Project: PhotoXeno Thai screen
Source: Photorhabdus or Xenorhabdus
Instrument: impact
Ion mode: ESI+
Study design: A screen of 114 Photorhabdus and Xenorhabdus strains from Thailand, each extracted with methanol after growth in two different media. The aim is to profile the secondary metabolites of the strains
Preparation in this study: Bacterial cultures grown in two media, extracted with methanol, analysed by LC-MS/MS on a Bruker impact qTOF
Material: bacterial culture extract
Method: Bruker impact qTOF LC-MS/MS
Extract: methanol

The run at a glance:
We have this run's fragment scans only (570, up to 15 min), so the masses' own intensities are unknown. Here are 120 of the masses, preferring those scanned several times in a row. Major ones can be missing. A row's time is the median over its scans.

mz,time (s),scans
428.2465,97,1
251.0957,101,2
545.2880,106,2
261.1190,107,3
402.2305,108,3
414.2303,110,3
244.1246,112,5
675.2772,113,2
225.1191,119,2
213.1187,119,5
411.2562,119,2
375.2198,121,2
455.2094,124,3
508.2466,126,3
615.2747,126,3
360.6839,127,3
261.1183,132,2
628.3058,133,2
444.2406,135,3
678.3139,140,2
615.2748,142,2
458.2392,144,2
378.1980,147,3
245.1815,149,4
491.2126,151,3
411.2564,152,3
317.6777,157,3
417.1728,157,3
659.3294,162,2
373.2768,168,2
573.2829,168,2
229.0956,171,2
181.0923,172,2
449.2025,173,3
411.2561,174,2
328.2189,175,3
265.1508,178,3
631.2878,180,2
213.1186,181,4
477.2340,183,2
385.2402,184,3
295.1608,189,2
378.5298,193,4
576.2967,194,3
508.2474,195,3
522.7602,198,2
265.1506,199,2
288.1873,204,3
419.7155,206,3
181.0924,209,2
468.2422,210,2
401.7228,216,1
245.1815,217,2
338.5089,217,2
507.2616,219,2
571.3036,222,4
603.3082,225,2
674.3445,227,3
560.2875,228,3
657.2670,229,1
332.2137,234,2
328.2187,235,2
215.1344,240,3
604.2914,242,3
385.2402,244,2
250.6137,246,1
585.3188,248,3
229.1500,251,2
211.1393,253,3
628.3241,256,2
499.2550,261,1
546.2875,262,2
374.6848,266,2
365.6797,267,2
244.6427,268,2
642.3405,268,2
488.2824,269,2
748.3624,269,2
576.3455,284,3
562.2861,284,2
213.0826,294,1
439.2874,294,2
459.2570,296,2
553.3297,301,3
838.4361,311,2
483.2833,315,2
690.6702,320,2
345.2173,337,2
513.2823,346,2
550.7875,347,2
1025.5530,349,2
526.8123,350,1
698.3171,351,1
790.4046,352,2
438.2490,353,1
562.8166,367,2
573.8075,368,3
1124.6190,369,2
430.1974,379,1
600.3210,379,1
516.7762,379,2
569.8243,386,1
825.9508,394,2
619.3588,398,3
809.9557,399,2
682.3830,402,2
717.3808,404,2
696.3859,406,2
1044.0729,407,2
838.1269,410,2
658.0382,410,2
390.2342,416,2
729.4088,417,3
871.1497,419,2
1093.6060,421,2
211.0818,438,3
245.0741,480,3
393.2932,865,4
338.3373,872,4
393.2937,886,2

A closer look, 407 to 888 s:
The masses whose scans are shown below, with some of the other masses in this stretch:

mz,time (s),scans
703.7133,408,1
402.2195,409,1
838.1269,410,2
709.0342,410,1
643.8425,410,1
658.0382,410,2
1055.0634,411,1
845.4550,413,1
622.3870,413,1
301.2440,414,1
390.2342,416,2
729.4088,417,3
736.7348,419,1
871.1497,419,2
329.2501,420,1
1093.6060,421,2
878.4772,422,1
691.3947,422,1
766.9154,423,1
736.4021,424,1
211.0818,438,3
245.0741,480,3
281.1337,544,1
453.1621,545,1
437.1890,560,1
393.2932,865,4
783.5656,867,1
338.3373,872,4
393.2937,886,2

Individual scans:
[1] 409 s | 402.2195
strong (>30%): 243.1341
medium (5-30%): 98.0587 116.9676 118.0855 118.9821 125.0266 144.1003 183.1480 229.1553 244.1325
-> By mass alone: 118.0855 C5H12NO2+. No formula scored well. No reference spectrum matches.

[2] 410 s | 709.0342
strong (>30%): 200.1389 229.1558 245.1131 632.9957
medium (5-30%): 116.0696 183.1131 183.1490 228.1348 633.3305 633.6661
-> By mass alone: 116.0696 C5H10NO2+. No formula scored well. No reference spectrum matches.

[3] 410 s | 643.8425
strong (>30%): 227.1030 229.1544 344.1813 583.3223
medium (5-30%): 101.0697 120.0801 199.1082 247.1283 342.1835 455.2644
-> By mass alone: 101.0697 C4H9N2O+. No formula scored well. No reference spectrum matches.

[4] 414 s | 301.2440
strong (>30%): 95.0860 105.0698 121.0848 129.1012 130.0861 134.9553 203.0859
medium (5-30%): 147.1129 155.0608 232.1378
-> Best ion formula, uncertain: C16H33N2O3+. This scan alone may not settle the call. Much of the strong signal is not assigned to this ion.

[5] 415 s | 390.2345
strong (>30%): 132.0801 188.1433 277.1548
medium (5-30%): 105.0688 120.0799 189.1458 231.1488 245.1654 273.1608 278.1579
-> Best ion formula, uncertain: C21H32N3O4+. (p = 0.78).
Annotated peaks:
273.1608 C16H21N2O2+
245.1654 C15H21N2O+
231.1488 C14H19N2O+
188.1433 C13H18N+
132.0801 C9H10N+
105.0688 C8H9+

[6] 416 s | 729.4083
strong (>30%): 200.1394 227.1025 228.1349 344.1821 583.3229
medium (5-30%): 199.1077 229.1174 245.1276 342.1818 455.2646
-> No formula scored well. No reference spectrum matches.

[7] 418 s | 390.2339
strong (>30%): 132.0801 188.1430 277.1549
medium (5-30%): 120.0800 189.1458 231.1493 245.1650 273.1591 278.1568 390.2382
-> Best ion formula, uncertain: C21H32N3O4+. (p = 0.78).
Annotated peaks:
390.2382 C21H32N3O4+ (precursor)
273.1591 C16H21N2O2+
245.1650 C15H21N2O+
231.1493 C14H19N2O+
188.1430 C13H18N+
132.0801 C9H10N+

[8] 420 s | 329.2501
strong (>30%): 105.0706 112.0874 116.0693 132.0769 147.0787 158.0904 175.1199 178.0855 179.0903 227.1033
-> C16H33N4O3+; most likely C16H32N4O3 as [M+H]+. No structure assigned. This scan alone may not settle the call. (p = 0.72).
Annotated peaks:
179.0903 C8H11N4O+
178.0855 C10H12NO2+
158.0904 C6H12N3O2+
147.0787 C10H11O+
132.0769 C4H10N3O2+
116.0693 C5H10NO2+
112.0874 C5H10N3+
105.0706 C8H9+

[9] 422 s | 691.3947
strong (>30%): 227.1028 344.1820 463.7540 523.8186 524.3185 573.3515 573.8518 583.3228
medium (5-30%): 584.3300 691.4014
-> No formula scored well. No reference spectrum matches.

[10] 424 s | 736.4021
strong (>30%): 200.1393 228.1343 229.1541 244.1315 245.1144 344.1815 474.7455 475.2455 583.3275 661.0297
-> No formula scored well. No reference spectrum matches.

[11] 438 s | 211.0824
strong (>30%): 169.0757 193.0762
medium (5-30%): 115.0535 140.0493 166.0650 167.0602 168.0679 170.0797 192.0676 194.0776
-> C13H11N2O+; most likely C13H10N2O as [M+H]+. No structure assigned. (p = 0.90).
Annotated peaks:
193.0762 C13H9N2+ (H2O lost)
169.0757 C11H9N2+ (C2H2O lost)
167.0602 C11H7N2+ (C2H4O lost)
166.0650 C12H8N+ (CH3NO lost)
140.0493 C10H6N+ (C3H5NO lost)
115.0535 C9H7+ (C4H4N2O lost)
Ranked candidates for C13H10N2O [M+H]+:
1-acetyl beta carboline, CC(=O)c1nccc2c1[nH]c1ccccc12 (0.28)
none of these (0.72)

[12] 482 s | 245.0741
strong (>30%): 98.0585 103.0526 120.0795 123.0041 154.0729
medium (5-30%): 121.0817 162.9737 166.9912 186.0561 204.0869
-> Tentative formulas, best first: C9H13N2O6+ 0.11. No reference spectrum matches.

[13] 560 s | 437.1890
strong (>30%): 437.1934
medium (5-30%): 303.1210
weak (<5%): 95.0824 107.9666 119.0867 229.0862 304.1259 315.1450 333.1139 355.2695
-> Best ion formula, uncertain: C24H30NaO6+. (p = 0.69).
Annotated peaks:
437.1934 C24H30NaO6+ (precursor)
229.0862 C14H13O3+
119.0867 C9H11+
Ranked candidates for C24H30O6 [M+Na]+:
Eplerenone, COC(=O)C1CC2=CC(=O)CCC2(C)C23OC2CC2(C)C(CCC24CCC(=O)O4)C13 (0.25)
Dimethyldibenzylidene sorbitol, Cc1ccc(C2OC3COC(c4ccc(C)c(C)c4)OC3C(C(O)CO)O2)cc1C (0.04)
CCc1ccc(C2OC3COC(c4ccc(CC)cc4)OC3C(C(O)CO)O2)cc1 (0.03)
none of these (0.68)

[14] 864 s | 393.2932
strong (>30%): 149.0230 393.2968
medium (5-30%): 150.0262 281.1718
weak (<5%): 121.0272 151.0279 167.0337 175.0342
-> C22H42NaO4+; most likely C22H42O4 as [M+Na]+. No structure assigned.

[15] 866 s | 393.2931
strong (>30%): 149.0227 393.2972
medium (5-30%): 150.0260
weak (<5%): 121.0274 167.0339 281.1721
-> C22H42NaO4+; most likely C22H42O4 as [M+Na]+. No structure assigned.

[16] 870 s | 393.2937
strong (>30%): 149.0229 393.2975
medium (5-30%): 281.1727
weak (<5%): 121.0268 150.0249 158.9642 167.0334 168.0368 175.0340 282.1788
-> C22H42NaO4+; most likely C22H42O4 as [M+Na]+. No structure assigned.

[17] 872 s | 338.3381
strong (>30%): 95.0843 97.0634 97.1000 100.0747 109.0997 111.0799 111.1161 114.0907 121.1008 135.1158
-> A weak lead: FA 22:1 amide, C22H43NO, [M+H]+. (p = 0.51).
Annotated peaks:
135.1158 C10H15+
121.1008 C9H13+
114.0907 C6H12NO+
111.1161 C8H15+
111.0799 C7H11O+
109.0997 C8H13+
100.0747 C5H10NO+
97.1000 C7H13+
97.0634 C6H9O+
95.0843 C7H11+

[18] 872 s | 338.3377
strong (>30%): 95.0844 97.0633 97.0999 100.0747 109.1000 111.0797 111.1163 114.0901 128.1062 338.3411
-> A weak lead: FA 22:1 amide, C22H43NO, [M+H]+. (p = 0.50).
Annotated peaks:
338.3411 C22H44NO+ (precursor)
128.1062 C7H14NO+
114.0901 C6H12NO+
111.1163 C8H15+
111.0797 C7H11O+
109.1000 C8H13+
100.0747 C5H10NO+
97.0999 C7H13+
97.0633 C6H9O+
95.0844 C7H11+

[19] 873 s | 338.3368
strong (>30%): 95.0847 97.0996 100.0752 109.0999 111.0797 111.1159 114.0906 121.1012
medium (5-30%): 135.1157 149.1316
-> A weak lead: FA 22:1 amide, C22H43NO, [M+H]+. (p = 0.50).
Annotated peaks:
149.1316 C11H17+
135.1157 C10H15+
121.1012 C9H13+
114.0906 C6H12NO+
111.1159 C8H15+
111.0797 C7H11O+
109.0999 C8H13+
100.0752 C5H10NO+
97.0996 C7H13+
95.0847 C7H11+

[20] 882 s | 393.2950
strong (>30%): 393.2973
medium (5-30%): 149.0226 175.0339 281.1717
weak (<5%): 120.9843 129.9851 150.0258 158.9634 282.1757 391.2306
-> Best ion formula, uncertain: C24H41O4+. This scan alone may not settle the call. (p = 0.70).
Annotated peaks:
393.2973 C24H41O4+ (precursor)
281.1717 C16H25O4+
149.0226 C8H5O3+

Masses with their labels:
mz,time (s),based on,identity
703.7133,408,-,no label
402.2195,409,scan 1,no label
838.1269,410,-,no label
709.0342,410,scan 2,no label
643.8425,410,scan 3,no label
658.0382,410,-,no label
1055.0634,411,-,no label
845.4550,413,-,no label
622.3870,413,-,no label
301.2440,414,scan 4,tentatively C16H33N2O3+ (the spectrum may be mixed)
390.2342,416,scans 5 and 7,tentatively C21H32N3O4+
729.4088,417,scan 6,no label
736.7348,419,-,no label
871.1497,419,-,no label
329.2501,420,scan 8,probably C16H32N4O3 [M+H]+
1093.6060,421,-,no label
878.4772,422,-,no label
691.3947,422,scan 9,no label
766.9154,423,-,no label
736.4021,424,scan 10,no label
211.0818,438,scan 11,probably C13H10N2O [M+H]+
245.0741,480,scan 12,no label
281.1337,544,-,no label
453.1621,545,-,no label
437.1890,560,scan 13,tentatively C24H30NaO6+
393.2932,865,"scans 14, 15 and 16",probably C22H42O4 [M+Na]+
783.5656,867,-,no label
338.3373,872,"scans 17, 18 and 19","tentatively FA 22:1 amide, C22H43NO [M+H]+, usually a lab contaminant"
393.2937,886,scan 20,tentatively C24H41O4+